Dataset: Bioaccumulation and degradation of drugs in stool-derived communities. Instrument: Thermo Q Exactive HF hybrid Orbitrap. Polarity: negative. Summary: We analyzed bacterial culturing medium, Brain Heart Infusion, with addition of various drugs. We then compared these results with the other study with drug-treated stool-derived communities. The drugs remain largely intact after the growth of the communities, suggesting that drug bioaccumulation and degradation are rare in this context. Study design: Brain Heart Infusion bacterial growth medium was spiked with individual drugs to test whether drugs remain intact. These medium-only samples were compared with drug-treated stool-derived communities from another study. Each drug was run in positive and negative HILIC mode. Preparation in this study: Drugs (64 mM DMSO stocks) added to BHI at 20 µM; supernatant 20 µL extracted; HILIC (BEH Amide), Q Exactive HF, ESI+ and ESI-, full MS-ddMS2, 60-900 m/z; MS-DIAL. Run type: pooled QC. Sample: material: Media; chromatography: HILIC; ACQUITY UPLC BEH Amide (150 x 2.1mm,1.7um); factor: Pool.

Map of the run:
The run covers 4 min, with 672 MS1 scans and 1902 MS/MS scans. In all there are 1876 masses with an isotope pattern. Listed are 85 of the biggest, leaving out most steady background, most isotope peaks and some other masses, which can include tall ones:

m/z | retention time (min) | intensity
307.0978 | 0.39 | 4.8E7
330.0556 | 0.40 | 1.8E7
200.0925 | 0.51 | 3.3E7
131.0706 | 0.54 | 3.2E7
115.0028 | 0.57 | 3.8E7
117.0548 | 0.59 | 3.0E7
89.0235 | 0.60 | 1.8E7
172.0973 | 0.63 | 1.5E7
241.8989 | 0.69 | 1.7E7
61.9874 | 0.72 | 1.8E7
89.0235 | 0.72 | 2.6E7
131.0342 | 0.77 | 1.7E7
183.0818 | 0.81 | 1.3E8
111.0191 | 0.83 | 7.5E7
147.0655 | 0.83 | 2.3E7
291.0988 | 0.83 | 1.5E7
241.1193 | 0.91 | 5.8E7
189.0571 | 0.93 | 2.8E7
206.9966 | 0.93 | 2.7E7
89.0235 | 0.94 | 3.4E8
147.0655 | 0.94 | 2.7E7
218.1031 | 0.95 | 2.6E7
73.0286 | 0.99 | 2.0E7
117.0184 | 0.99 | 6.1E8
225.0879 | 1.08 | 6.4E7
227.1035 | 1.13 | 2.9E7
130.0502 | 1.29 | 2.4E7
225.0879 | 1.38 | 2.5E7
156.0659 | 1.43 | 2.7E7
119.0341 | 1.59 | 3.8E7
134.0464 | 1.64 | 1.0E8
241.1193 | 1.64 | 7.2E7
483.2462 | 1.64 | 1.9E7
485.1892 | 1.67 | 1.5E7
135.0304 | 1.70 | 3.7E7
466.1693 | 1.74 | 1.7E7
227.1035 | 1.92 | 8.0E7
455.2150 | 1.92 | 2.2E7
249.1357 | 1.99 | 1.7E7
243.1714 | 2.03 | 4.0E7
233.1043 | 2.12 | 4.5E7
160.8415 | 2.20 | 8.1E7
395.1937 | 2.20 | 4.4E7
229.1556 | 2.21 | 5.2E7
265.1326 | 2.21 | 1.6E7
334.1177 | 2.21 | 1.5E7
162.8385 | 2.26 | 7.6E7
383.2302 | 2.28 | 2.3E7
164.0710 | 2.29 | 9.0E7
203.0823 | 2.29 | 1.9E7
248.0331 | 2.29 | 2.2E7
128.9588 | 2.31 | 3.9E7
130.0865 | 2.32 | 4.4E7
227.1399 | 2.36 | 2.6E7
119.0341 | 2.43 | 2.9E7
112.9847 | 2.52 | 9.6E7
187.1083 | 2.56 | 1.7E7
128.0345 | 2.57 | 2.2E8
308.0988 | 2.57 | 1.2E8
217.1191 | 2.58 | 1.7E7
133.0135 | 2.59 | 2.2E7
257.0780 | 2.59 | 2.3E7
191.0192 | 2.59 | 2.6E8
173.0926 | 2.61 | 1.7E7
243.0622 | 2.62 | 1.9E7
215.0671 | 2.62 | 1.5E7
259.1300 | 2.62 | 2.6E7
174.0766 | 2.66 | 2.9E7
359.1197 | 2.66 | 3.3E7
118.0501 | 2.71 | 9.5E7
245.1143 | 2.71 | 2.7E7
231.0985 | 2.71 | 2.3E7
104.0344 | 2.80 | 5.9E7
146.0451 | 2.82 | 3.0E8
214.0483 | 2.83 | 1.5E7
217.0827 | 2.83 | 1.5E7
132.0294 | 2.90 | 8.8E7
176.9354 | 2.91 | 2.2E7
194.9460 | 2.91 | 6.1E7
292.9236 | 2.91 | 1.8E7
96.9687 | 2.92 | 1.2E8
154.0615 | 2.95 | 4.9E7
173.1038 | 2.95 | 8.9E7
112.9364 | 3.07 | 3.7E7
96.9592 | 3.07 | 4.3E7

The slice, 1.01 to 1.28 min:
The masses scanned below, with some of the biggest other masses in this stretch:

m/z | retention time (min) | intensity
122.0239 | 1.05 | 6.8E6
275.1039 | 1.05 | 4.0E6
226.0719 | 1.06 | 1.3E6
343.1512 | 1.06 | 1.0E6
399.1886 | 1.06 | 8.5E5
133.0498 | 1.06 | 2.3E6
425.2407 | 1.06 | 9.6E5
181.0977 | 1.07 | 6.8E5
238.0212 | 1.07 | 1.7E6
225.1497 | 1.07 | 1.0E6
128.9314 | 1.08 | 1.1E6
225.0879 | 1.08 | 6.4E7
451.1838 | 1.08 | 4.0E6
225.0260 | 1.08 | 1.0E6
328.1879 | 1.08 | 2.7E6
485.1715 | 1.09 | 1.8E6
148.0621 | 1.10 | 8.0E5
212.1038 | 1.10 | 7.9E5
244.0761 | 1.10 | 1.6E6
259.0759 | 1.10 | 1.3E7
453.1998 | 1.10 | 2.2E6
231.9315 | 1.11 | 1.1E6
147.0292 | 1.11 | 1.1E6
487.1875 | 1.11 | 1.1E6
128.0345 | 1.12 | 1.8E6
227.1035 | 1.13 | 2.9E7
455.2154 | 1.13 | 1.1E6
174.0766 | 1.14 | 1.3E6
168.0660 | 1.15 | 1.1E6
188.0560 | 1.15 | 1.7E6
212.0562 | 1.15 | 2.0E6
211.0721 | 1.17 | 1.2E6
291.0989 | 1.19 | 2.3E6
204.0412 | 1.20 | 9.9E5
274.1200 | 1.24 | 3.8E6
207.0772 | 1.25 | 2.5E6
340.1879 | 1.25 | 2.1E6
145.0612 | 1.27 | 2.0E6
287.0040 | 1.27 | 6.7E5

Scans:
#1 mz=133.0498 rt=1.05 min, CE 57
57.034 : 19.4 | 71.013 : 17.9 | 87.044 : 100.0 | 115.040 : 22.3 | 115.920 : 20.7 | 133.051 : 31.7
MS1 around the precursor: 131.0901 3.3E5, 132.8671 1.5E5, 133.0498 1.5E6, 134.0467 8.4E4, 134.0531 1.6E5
Composition C5H9O4-; not identified further.
Peak formulas, by exact mass: 133.051 = C5H9O4- precursor; 115.040 = C5H7O3- loss of H2O; 87.044 = C4H7O2- loss of CH2O2; 71.013 = C3H3O2- loss of C2H6O2; 57.034 = C3H5O- loss of C2H4O3

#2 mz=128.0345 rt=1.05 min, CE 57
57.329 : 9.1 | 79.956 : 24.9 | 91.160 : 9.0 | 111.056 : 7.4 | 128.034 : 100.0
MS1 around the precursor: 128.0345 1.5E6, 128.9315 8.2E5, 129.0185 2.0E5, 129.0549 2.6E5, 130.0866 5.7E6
Composition C5H6NO3-; not identified further. A better scan would help confirm this.

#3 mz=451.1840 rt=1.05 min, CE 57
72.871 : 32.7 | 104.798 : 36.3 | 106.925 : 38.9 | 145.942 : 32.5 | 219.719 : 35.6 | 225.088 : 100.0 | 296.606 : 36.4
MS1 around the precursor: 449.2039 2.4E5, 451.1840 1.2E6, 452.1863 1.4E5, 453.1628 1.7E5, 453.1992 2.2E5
Composition C20H27N4O8-; not identified further. This ion alone may not settle the call. Much of the strong signal is not assigned to this ion.

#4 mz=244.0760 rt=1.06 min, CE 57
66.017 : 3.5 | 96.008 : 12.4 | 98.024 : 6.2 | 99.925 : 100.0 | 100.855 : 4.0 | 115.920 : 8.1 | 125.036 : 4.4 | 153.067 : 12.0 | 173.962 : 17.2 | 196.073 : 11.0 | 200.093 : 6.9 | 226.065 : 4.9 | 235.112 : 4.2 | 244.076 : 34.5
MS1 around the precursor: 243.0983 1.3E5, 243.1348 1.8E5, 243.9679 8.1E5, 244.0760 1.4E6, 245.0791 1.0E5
C9H14N3O3S-; most likely C9H15N3O3S as [M-H]-. No structure assigned. Much of the strong signal is not assigned to this ion.

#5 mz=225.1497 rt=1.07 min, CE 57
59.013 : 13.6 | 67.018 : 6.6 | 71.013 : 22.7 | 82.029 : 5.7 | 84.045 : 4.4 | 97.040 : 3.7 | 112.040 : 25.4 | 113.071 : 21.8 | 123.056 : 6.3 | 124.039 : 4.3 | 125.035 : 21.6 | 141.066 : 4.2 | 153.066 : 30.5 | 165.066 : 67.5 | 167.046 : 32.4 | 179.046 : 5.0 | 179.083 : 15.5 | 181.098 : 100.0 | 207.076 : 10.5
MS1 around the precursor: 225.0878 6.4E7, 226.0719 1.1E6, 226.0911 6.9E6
No annotation. The spectrum may be mixed.

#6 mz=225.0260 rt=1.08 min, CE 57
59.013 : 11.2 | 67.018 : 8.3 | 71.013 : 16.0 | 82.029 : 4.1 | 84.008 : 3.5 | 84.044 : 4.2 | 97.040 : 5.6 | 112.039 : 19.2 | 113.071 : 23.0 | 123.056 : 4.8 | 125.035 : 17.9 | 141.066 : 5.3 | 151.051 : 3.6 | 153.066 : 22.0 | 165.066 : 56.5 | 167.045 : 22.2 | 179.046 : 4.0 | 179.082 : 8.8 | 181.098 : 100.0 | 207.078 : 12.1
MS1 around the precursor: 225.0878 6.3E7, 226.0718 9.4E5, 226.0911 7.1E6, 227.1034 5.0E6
Not annotated. The spectrum may be mixed.

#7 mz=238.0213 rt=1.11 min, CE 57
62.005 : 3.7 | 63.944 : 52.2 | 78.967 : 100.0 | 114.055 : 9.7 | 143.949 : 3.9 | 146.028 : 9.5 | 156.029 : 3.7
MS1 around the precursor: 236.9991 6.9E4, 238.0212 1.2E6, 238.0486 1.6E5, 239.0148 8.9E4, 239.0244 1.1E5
C7H12NO4S2-; most likely C7H13NO4S2 as [M-H]-. No structure assigned.
Peak formulas, by exact mass: 146.028 = C5H8NO2S- loss of C2H4O2S; 114.055 = C5H8NO2- loss of C2H4O2S2; 78.967 = CH3S2- loss of C6H9NO4
Chance of each structure for C7H13NO4S2 [M-H]-: CSSCC(NC(=O)C(C)O)C(=O)O (in silico) (8%); CSSCC(NC(C)C(=O)O)C(=O)O (in silico) (7%); other (85%)

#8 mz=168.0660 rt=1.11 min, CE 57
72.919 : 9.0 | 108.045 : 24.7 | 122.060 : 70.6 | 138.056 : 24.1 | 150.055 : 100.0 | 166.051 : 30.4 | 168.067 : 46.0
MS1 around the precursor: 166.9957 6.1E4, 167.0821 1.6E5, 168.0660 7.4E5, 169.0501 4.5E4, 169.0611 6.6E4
Neutral formula C8H11NO3 ([M-H]-); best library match pyridoxine, SMILES Cc1ncc(CO)c(CO)c1O.
Peak formulas, by exact mass: 168.067 = C8H10NO3- precursor; 150.055 = C8H8NO2- loss of H2O; 138.056 = C7H8NO2- loss of CH2O; 122.060 = C7H8NO- loss of CH2O2; 108.045 = C6H6NO- loss of C2H4O2

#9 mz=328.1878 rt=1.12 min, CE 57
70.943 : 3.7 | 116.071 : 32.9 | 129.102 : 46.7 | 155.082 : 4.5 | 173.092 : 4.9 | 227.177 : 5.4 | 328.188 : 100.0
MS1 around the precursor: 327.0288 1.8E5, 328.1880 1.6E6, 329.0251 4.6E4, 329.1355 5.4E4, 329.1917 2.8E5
Composition C15H26N3O5-; not identified further.
Peak formulas, by exact mass: 328.188 = C15H26N3O5- precursor; 227.177 = C12H23N2O2- loss of C3H3NO3; 173.092 = C7H13N2O3- loss of C8H13NO2; 155.082 = C7H11N2O2- loss of C8H15NO3; 129.102 = C6H13N2O- loss of C9H13NO4; 116.071 = C5H10NO2-

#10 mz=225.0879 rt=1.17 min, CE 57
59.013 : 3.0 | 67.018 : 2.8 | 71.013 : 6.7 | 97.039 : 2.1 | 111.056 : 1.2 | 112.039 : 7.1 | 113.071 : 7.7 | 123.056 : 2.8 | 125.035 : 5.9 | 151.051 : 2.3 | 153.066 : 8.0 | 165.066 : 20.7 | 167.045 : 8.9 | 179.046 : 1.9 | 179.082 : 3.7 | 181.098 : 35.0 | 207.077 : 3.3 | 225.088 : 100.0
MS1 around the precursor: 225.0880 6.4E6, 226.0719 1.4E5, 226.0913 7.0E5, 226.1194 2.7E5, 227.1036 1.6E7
Composition C10H13N2O4-; not identified further.
Peak formulas, by exact mass: 225.088 = C10H13N2O4- precursor; 207.077 = C10H11N2O3- loss of H2O; 181.098 = C9H13N2O2- loss of CO2; 179.082 = C9H11N2O2- loss of CH2O2; 179.046 = C8H7N2O3- loss of C2H6O; 167.045 = C7H7N2O3- loss of C3H6O; 165.066 = C8H9N2O2- loss of C2H4O2; 153.066 = C7H9N2O2- loss of C3H4O2; 151.051 = C7H7N2O2- loss of C3H6O2; 125.035 = C5H5N2O2- loss of C5H8O2; 123.056 = C6H7N2O- loss of C4H6O3; 113.071 = C5H9N2O- loss of C5H4O3; 112.039 = C5H6NO2- loss of C5H7NO2; 97.039 = C4H5N2O- loss of C6H8O3; 71.013 = C3H3O2- loss of C7H10N2O2; 67.018 = C4H3O- loss of C6H10N2O3; 59.013 = C2H3O2- loss of C8H10N2O2

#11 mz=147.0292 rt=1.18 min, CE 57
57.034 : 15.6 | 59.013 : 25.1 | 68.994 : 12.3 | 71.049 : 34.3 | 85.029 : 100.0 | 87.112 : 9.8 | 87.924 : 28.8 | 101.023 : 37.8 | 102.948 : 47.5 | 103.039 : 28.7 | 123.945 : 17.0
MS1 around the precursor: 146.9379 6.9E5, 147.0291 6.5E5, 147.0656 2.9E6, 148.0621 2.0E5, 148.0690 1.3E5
Composition C5H7O5-; not identified further.
Peak formulas, by exact mass: 103.039 = C4H7O3- loss of CO2; 101.023 = C4H5O3- loss of CH2O2; 85.029 = C4H5O2- loss of CH2O3; 59.013 = C2H3O2- loss of C3H4O3; 57.034 = C3H5O- loss of C2H2O4

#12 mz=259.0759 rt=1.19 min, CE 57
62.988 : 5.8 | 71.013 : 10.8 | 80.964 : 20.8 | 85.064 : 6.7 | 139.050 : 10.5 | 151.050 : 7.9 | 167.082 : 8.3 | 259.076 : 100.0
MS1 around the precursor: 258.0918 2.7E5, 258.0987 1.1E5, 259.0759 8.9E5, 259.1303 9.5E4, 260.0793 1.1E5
C10H15N2O4S-; most likely C10H16N2O4S as [M-H]-. No structure assigned. Likely class: Carboximidic acids and derivatives.
Peak formulas, by exact mass: 259.076 = C10H15N2O4S- precursor; 167.082 = C8H11N2O2- loss of C2H4O2S; 151.050 = C7H7N2O2- loss of C3H8O2S; 139.050 = C6H7N2O2- loss of C4H8O2S; 85.064 = C5H9O- loss of C5H6N2O3S; 80.964 = HO3S- loss of C10H14N2O; 71.013 = C3H3O2- loss of C7H12N2O2S
Chance of each structure for C10H16N2O4S [M-H]-: CSCCC1NC(=O)C(CCC(=O)O)NC1=O (in silico) (18%); other (82%)

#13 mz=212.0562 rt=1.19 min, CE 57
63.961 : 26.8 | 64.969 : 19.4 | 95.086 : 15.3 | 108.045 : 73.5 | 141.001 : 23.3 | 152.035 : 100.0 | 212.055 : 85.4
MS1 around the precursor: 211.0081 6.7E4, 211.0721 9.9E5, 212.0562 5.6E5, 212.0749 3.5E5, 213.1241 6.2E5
Composition C9H10NO5-; not identified further.
Peak formulas, by exact mass: 212.055 = C9H10NO5- precursor; 152.035 = C7H6NO3- loss of C2H4O2; 108.045 = C6H6NO- loss of C3H4O4

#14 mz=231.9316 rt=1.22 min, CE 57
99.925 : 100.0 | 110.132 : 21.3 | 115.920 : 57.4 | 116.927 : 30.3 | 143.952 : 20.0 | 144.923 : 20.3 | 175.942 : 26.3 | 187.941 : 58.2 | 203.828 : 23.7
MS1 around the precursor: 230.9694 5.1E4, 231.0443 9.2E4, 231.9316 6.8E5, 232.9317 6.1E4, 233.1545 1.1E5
Likely inorganic or metal-containing ion.

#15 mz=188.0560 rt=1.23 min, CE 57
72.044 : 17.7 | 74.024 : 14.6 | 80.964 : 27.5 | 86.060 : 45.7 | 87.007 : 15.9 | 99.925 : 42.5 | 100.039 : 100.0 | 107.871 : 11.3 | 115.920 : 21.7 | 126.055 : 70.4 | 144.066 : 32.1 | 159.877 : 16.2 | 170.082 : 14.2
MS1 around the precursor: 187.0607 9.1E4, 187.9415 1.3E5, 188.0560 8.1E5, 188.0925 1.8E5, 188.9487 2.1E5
C7H10NO5-; most likely C7H11NO5 as [M-H]-. No structure assigned.
Peak formulas, by exact mass: 144.066 = C6H10NO3- loss of CO2; 126.055 = C6H8NO2- loss of CH2O3; 100.039 = C4H6NO2- loss of C3H4O3; 87.007 = C3H3O3- loss of C4H7NO2; 86.060 = C4H8NO- loss of C3H2O4; 74.024 = C2H4NO2- loss of C5H6O3; 72.044 = C3H6NO- loss of C4H4O4
Chance of each structure for C7H11NO5 [M-H]-: CC(=O)C(=O)NC(C(=O)O)C(C)O (in silico) (15%); 2-keto-6 amino-pimelic acid, NC(CCCC(=O)C(=O)O)C(=O)O (4%); CC(O)C(=O)C(=O)NC(C)C(=O)O (in silico) (4%); other (77%)

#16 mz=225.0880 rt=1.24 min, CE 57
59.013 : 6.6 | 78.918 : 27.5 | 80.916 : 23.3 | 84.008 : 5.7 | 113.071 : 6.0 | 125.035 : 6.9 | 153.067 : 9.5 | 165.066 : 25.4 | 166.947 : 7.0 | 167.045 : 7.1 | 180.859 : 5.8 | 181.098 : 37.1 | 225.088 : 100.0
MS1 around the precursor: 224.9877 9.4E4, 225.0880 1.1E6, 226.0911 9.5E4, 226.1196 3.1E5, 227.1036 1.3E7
Composition C10H13N2O4-; not identified further.
Peak formulas, by exact mass: 225.088 = C10H13N2O4- precursor; 181.098 = C9H13N2O2- loss of CO2; 167.045 = C7H7N2O3- loss of C3H6O; 165.066 = C8H9N2O2- loss of C2H4O2; 153.067 = C7H9N2O2- loss of C3H4O2; 125.035 = C5H5N2O2- loss of C5H8O2; 113.071 = C5H9N2O- loss of C5H4O3; 84.008 = C3H2NO2- loss of C7H11NO2; 59.013 = C2H3O2- loss of C8H10N2O2

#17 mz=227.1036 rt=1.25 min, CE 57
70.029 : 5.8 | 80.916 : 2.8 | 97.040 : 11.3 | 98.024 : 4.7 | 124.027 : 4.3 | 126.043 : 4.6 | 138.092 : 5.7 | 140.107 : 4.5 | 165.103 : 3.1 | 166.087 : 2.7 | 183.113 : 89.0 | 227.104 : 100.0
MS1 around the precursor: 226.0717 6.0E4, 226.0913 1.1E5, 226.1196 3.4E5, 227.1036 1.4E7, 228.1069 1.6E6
Composition C10H15N2O4-; not identified further. Possibly formed in the source.
Peak formulas, by exact mass: 227.104 = C10H15N2O4- precursor; 183.113 = C9H15N2O2- loss of CO2; 140.107 = C8H14NO- loss of C2HNO3; 138.092 = C8H12NO- loss of C2H3NO3; 98.024 = C4H4NO2- loss of C6H11NO2; 97.040 = C4H5N2O- loss of C6H10O3; 70.029 = C3H4NO- loss of C7H11NO3

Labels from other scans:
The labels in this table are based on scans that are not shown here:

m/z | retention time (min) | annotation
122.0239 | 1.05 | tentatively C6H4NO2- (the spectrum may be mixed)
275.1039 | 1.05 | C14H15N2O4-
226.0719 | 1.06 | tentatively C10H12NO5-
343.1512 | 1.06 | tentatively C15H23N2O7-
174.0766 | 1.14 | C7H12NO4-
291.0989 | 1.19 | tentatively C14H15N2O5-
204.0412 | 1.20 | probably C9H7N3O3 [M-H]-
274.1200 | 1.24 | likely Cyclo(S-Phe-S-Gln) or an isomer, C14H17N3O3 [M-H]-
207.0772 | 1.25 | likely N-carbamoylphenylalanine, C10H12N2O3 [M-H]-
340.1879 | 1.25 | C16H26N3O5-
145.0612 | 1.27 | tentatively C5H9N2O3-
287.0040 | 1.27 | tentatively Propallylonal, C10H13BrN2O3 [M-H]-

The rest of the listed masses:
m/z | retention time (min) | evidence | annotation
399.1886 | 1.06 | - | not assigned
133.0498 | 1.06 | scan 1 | C5H9O4-
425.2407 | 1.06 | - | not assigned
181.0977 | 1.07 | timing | probably an in-source fragment of the molecule that gives 225.0879 (C10H13N2O4-)
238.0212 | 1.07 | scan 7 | probably C7H13NO4S2 [M-H]-
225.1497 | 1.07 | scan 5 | not assigned
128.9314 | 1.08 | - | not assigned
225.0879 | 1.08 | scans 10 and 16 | C10H13N2O4-
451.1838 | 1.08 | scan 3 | probably C20H27N4O8- (the spectrum may be mixed)
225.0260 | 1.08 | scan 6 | not assigned
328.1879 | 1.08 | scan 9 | C15H26N3O5-
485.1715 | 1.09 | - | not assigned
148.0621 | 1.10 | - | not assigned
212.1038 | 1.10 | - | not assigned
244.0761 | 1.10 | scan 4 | probably C9H15N3O3S [M-H]- (the spectrum may be mixed)
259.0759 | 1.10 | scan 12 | probably C10H16N2O4S [M-H]-
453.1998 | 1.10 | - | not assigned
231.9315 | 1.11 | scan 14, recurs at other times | probably an inorganic or metal-containing ion (perhaps background, or a peak's tail)
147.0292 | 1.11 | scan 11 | C5H7O5-
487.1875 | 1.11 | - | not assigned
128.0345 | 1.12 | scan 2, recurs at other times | probably C5H6NO3- (perhaps background, or a peak's tail)
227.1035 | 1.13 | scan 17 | C10H15N2O4-
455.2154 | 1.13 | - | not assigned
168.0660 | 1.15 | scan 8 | putatively pyridoxine, C8H11NO3 [M-H]-
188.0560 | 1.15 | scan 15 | probably C7H11NO5 [M-H]-
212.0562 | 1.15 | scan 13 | C9H10NO5-
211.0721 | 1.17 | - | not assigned